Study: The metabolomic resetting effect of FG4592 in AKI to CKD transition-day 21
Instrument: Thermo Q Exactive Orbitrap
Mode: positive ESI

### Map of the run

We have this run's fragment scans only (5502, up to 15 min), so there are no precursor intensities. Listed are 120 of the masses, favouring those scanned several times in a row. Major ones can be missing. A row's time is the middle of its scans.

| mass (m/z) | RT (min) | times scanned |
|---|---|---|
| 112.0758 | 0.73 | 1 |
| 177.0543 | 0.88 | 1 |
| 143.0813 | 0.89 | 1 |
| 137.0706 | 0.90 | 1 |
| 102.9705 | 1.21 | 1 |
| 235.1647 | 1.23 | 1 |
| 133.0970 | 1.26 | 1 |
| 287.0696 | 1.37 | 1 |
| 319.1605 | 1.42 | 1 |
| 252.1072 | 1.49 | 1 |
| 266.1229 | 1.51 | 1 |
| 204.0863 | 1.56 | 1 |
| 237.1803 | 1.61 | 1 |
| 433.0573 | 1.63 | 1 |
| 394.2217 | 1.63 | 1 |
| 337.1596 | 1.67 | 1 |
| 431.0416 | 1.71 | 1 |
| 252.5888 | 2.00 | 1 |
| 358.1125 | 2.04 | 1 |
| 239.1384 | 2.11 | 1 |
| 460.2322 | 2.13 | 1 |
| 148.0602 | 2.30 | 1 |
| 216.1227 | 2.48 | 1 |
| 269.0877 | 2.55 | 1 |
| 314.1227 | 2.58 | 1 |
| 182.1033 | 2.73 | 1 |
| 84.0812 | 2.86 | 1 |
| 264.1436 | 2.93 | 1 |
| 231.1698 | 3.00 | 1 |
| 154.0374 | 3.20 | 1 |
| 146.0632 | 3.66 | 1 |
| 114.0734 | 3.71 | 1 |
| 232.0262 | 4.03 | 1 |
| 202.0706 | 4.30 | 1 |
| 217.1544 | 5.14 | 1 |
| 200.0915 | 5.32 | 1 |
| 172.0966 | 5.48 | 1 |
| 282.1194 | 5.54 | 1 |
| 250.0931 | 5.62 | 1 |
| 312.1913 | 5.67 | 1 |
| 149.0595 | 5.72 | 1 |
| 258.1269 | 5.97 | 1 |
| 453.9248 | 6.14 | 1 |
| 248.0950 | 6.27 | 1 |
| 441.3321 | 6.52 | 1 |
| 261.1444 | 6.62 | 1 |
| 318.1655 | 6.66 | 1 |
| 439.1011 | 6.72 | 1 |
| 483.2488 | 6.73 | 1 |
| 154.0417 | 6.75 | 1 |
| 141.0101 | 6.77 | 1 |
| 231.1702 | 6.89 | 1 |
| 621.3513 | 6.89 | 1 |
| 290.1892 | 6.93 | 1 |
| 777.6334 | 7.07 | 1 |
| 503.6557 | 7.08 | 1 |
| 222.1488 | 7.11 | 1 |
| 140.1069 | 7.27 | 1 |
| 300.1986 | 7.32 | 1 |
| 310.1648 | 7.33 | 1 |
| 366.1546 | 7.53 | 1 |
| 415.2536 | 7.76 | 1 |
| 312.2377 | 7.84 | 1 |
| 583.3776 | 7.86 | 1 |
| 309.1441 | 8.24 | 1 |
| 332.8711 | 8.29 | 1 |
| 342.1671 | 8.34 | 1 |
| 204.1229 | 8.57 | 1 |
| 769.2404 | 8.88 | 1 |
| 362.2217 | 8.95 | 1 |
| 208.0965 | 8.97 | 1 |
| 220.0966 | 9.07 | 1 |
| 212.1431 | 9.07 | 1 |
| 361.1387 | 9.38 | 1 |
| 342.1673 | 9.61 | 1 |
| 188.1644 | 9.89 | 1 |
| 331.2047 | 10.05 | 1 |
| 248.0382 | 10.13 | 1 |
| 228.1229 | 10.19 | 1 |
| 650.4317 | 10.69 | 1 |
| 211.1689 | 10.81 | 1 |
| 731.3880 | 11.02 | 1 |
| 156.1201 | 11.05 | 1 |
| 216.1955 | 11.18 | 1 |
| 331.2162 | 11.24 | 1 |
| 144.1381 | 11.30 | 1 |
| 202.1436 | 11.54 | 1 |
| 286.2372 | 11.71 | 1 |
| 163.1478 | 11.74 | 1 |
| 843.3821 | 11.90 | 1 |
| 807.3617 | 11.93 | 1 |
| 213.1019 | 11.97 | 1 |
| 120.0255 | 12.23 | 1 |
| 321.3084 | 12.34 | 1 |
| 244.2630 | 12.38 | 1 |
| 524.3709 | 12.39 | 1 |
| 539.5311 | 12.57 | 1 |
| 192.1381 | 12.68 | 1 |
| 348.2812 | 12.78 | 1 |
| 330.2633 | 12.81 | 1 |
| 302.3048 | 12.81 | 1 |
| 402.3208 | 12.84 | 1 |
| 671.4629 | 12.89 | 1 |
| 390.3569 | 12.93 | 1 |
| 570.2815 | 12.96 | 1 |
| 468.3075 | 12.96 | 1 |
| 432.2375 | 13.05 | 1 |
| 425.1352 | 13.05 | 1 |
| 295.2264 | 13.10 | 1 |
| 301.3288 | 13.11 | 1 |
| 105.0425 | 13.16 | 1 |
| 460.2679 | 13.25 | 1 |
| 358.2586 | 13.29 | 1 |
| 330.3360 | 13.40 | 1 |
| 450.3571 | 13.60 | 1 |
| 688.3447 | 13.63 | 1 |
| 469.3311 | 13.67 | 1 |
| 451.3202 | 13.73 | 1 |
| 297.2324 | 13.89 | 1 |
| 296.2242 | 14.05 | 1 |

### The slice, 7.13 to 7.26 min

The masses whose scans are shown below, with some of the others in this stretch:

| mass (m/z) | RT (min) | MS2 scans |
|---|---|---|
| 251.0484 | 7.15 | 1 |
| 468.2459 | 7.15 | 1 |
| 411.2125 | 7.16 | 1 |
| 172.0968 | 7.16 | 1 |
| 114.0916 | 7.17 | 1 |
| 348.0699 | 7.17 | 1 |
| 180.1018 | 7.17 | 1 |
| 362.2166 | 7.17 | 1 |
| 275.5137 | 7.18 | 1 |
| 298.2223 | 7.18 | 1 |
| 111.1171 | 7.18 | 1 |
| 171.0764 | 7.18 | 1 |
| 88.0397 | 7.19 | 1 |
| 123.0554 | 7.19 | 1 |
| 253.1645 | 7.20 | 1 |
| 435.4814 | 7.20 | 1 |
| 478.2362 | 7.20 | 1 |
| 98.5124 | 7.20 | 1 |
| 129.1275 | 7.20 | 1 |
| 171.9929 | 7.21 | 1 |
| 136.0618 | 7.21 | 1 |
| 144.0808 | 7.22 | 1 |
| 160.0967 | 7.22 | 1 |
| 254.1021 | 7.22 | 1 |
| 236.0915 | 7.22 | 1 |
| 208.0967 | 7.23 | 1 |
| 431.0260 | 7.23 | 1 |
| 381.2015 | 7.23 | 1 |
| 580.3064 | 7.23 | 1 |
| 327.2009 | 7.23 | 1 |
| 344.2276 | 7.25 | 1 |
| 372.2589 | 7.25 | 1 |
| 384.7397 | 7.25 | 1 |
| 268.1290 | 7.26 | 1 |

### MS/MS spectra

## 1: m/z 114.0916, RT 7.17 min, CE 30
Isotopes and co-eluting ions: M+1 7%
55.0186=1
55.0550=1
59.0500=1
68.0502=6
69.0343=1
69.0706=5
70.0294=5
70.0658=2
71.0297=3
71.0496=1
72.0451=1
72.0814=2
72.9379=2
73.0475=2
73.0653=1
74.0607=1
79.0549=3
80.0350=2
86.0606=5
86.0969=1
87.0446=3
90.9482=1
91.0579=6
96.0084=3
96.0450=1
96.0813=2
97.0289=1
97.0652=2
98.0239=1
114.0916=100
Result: C6H12NO+; most likely C6H11NO as [M+H]+. No structure assigned. Estimated probability 0.75.
Candidates for C6H11NO [M+H]+, with the chance of each: 0.35 Caprolactam, OC1=NCCCCC1; 0.04 oxepan-2-imine, N=C1CCCCCO1; 0.04 4-methyloxan-2-imine, CC1CCOC(=N)C1; 0.57 something else
Annotated peaks: 55.0186 C3H3O+; 55.0550 C4H7+; 59.0500 C3H7O+; 68.0502 C4H6N+; 69.0343 C4H5O+; 69.0706 C5H9+; 70.0294 C3H4NO+; 70.0658 C4H8N+; 71.0496 C4H7O+; 72.0451 C3H6NO+; 72.0814 C4H10N+; 73.0653 C4H9O+; 74.0607 C3H8NO+; 79.0549 C6H7+; 86.0606 C4H8NO+; 86.0969 C5H12N+; 96.0813 C6H10N+; 97.0652 C6H9O+; 114.0916 C6H12NO+ precursor

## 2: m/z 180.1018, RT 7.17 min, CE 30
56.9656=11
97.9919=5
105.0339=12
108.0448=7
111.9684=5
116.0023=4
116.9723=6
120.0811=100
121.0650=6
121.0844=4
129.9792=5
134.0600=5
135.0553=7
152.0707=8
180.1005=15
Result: C10H14NO2+; most likely C10H13NO2 as [M+H]+. No structure assigned. Estimated probability 0.93.
Candidates for C10H13NO2 [M+H]+, with the chance of each: 0.26 Methyl l-phenylalaninate, COC(=O)C(N)Cc1ccccc1; 0.74 something else
Annotated peaks: 105.0339 C7H5O+; 108.0448 C6H6NO+; 120.0811 C8H10N+; 121.0650 C8H9O+; 134.0600 C8H8NO+; 152.0707 C8H10NO2+; 180.1005 C10H14NO2+ precursor

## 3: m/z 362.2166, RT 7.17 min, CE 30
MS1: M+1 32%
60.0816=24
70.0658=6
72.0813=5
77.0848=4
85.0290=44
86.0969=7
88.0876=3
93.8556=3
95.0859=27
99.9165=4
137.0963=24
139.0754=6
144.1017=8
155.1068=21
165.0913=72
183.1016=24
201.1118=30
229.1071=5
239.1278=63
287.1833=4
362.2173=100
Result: Probably CAR 10:1;O3, C17H31NO7, as [M+H]+. Estimated probability 0.85.
Annotated peaks: 60.0816 C3H10N+; 70.0658 C4H8N+; 72.0813 C4H10N+; 85.0290 C4H5O2+; 86.0969 C5H12N+; 95.0859 C7H11+; 137.0963 C9H13O+; 139.0754 C8H11O2+; 144.1017 C7H14NO2+; 155.1068 C9H15O2+; 165.0913 C10H13O2+; 183.1016 C10H15O3+; 201.1118 C10H17O4+; 229.1071 C11H17O5+; 362.2173 C17H32NO7+ precursor

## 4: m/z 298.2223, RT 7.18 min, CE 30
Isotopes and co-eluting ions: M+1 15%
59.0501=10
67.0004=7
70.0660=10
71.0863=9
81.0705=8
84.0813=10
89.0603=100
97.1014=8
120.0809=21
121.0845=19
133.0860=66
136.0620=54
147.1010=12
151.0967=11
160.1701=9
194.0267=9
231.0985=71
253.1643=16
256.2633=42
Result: Best ion formula, uncertain: C13H32NO6+. Estimated probability 0.73.
Annotated peaks: 59.0501 C3H7O+; 71.0863 C5H11+; 81.0705 C6H9+; 89.0603 C4H9O2+; 97.1014 C7H13+; 133.0860 C6H13O3+; 147.1010 C7H15O3+; 151.0967 C6H15O4+; 160.1701 C9H22NO+; 253.1643 C11H25O6+

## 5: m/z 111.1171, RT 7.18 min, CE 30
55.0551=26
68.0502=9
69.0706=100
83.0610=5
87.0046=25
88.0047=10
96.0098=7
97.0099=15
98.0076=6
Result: Best ion formula, uncertain: C8H15+. Estimated probability 0.83. The spectrum may be mixed.
Annotated peaks: 55.0551 C4H7+; 69.0706 C5H9+

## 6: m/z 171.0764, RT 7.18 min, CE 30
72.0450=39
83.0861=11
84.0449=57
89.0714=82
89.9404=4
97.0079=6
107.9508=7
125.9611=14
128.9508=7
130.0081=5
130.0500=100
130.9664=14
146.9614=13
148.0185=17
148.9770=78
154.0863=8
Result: [M+H-H2O]+ of C7H12N2O4; best candidate, uncertain: Aceglutamide, CC(=O)NC(CCC(N)=O)C(=O)O. Estimated probability 0.55. The spectrum may be mixed.
Candidates for C7H12N2O4 [M+H-H2O]+, with the chance of each: 0.55 Aceglutamide, CC(=O)NC(CCC(N)=O)C(=O)O; 0.45 something else
Annotated peaks: 72.0450 C3H6NO+; 83.0861 C6H11+; 84.0449 C4H6NO+; 89.0714 C3H9N2O+; 130.0500 C5H8NO3+

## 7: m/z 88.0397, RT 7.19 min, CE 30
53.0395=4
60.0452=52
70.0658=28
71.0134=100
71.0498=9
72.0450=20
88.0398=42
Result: Mass differences fit NH3 to 71.0134, CO to 60.0452. By mass alone: 72.0450 C3H6NO+, 71.0134 C3H3O2+. Formula: undetermined. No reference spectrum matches. The spectrum may be mixed.

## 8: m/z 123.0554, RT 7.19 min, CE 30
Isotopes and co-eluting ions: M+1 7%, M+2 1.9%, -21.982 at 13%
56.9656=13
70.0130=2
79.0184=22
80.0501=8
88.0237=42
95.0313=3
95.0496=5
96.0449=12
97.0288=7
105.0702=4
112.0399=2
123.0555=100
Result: Composition C6H7N2O+; not identified further. A better scan would help confirm this.

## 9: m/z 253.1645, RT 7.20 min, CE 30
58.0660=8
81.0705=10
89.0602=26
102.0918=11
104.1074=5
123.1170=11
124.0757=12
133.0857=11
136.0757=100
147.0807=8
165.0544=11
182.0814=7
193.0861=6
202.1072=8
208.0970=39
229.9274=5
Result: Composition C11H25O6+; not identified further. A better scan would help confirm this. Some main peaks are unassigned, so the spectrum may be mixed. The spectrum may be mixed.

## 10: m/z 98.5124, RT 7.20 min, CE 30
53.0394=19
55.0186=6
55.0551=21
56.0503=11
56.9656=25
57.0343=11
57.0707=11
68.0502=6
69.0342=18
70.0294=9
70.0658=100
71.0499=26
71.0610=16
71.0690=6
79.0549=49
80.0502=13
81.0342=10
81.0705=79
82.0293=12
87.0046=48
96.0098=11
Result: Formula: undetermined. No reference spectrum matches. The spectrum may be mixed.

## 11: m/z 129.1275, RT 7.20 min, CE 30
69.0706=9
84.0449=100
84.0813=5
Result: Best ion formula, uncertain: C8H17O+. Another ion of the same compound would help confirm this. Some main peaks are unassigned, so the spectrum may be mixed. The spectrum may be mixed.

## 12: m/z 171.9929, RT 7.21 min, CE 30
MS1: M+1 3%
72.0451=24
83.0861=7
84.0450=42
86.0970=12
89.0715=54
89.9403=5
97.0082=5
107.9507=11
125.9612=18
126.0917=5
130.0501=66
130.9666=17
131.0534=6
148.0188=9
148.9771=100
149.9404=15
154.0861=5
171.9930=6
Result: Formula: undetermined. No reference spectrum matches.

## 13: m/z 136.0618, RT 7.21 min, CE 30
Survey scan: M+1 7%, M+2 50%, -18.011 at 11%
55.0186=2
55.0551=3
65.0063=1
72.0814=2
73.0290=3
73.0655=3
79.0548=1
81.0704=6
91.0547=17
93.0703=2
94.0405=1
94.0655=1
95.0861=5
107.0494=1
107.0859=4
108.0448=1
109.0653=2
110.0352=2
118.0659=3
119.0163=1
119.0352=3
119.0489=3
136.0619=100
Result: Best ion formula, uncertain: C5H6N5+. Possibly formed in the source.

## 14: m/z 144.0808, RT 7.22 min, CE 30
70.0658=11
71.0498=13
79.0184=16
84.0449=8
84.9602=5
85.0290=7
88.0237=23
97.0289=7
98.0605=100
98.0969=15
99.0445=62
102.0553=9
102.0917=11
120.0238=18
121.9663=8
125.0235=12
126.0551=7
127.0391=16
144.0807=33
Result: Best ion formula, uncertain: C10H10N+. The call may need more than this one scan. Some main peaks are unassigned, so the spectrum may be mixed. The spectrum may be mixed.

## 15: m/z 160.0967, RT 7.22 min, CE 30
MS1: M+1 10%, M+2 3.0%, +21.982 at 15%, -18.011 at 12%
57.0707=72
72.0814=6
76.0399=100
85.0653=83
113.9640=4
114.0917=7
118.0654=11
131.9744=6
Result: C7H14NO3+; most likely C7H13NO3 as [M+H]+. No structure assigned. Estimated probability 0.98. Likely class: Carboxylic acids and derivatives.
Candidates for C7H13NO3 [M+H]+, with the chance of each: 0.30 Gly-C5:0, CCCCC(=O)NCC(=O)O; 0.15 Isovalerylglycine, CC(C)CC(=O)NCC(=O)O; 0.05 2-methylbutyrylglycine, CCC(C)C(=O)NCC(=O)O; 0.50 something else
Annotated peaks: 57.0707 C4H9+; 72.0814 C4H10N+; 76.0399 C2H6NO2+; 85.0653 C5H9O+; 114.0917 C6H12NO+

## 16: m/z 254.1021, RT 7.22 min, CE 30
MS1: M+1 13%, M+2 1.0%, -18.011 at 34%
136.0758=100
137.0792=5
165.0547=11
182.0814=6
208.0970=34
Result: [M+H]+ of C12H15NO5, probably N-Lactoyl-tyrosine (N-Lac-Tyr), CC(O)C(=O)NC(Cc1ccc(O)cc1)C(=O)O. Estimated probability 0.90. Likely class: Carboxylic acids and derivatives.
Candidates for C12H15NO5 [M+H]+, with the chance of each: 0.90 N-Lactoyl-tyrosine (N-Lac-Tyr), CC(O)C(=O)NC(Cc1ccc(O)cc1)C(=O)O; 0.10 something else
Annotated peaks: 136.0758 C8H10NO+ tyrosine immonium; 165.0547 C9H9O3+ (piece *C(Cc1ccc(O)cc1)C(=O)O); 182.0814 C9H12NO3+ (piece *NC(Cc1ccc(O)cc1)C(=O)O); 208.0970 C11H14NO3+

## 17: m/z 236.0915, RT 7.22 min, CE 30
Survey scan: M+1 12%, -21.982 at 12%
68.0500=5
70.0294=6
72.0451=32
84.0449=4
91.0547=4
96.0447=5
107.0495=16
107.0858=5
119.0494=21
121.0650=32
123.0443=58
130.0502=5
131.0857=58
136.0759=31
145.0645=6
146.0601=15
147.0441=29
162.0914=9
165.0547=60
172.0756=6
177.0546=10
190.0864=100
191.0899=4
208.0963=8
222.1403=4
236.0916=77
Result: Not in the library, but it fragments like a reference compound (O=C(O)C(Cc1ccc(O)cc1)NCCCO) offset by -4.0313 = -H4. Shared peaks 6, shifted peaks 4. Ion C12H14NO4+, neutral C12H13NO4. The link is tentative.
Annotated peaks: 72.0451 C3H6NO+; 107.0495 C7H7O+; 119.0494 C8H7O+; 121.0650 C8H9O+; 123.0443 C7H7O2+; 136.0759 C8H10NO+; 146.0601 C9H8NO+; 147.0441 C9H7O2+; 165.0547 C9H9O3+; 172.0756 C11H10NO+; 190.0864 C11H12NO2+; 236.0916 C12H14NO4+ precursor

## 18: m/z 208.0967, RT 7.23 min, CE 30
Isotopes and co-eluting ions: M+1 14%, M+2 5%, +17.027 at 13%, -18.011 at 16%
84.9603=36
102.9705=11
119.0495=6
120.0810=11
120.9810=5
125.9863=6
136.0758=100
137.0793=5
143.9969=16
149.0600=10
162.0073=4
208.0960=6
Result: [M+H]+ of C11H13NO3; best candidate, uncertain: N-acetylphenylalanine, CC(=O)NC(Cc1ccccc1)C(=O)O. The call may need more than this one scan. Estimated probability 0.65.
Candidates for C11H13NO3 [M+H]+, with the chance of each: 0.65 N-acetylphenylalanine, CC(=O)NC(Cc1ccccc1)C(=O)O; 0.35 something else
Annotated peaks: 119.0495 C8H7O+; 120.0810 C8H10N+; 136.0758 C8H10NO+; 149.0600 C9H9O2+; 208.0960 C11H14NO3+ precursor

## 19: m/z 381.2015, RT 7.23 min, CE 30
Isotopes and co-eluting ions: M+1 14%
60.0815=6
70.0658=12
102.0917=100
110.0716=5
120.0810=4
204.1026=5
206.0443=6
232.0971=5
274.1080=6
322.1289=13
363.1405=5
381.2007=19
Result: Ion C19H29N2O6+; neutral C19H28N2O6, RDBE 7; structure open.
Annotated peaks: 60.0815 C3H10N+; 70.0658 C4H8N+; 102.0917 C5H12NO+; 120.0810 C8H10N+; 204.1026 C12H14NO2+; 206.0443 C10H8NO4+; 232.0971 C13H14NO3+; 322.1289 C16H20NO6+; 381.2007 C19H29N2O6+ precursor

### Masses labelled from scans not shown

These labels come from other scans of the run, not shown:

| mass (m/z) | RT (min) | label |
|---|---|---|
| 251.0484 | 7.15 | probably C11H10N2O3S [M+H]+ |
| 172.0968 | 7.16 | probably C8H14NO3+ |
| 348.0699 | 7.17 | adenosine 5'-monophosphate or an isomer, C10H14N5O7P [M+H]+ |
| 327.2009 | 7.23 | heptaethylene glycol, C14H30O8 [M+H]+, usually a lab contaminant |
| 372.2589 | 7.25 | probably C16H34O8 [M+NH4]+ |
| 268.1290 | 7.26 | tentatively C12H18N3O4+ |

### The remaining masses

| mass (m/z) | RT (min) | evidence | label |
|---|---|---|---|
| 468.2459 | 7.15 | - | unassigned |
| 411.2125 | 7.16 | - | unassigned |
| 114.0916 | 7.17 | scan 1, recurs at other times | probably C6H11NO [M+H]+ (perhaps background, or a peak's tail) |
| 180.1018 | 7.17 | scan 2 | probably C10H13NO2 [M+H]+ |
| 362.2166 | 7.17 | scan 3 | likely CAR 10:1;O3, C17H31NO7 [M+H]+ |
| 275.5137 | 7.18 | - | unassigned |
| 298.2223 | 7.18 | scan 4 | tentatively C13H32NO6+ |
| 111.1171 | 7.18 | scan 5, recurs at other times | tentatively C8H15+ (the spectrum may be mixed) (perhaps background, or a peak's tail) |
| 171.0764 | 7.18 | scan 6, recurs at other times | tentatively Aceglutamide, C7H12N2O4 [M+H-H2O]+ (the spectrum may be mixed) (perhaps background, or a peak's tail) |
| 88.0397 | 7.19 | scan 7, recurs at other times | unassigned (perhaps background, or a peak's tail) |
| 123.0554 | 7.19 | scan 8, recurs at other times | probably C6H7N2O+ (perhaps background, or a peak's tail) |
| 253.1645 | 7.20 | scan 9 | probably C11H25O6+ (the spectrum may be mixed) |
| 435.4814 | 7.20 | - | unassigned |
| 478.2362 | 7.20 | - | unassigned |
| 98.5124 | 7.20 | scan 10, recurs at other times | unassigned (perhaps background, or a peak's tail) |
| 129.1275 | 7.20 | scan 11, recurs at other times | tentatively C8H17O+ (the spectrum may be mixed) (perhaps background, or a peak's tail) |
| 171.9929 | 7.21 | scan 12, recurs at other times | unassigned (perhaps background, or a peak's tail) |
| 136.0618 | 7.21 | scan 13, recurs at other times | tentatively C5H6N5+ (perhaps background, or a peak's tail) |
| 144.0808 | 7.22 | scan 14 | tentatively C10H10N+ (the spectrum may be mixed) |
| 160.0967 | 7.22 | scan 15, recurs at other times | probably C7H13NO3 [M+H]+ (perhaps background, or a peak's tail) |
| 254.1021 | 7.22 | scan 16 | likely N-Lactoyl-tyrosine (N-Lac-Tyr), C12H15NO5 [M+H]+ |
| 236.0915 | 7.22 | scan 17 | C12H14NO4+ |
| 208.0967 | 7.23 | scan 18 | tentatively N-acetylphenylalanine, C11H13NO3 [M+H]+ |
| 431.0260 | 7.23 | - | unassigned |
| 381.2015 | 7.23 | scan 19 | C19H29N2O6+ |
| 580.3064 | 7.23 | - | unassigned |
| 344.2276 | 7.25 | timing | probably [M+NH4]+ of the molecule that gives 327.2009 (heptaethylene glycol), usually a lab contaminant |
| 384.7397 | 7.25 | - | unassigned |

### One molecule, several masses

- At 7.23 min, 2 masses probably come from one molecule, heptaethylene glycol (C14H30O8), usually a lab contaminant: 327.2009 [M+H]+ and 344.2276 [M+NH4]+.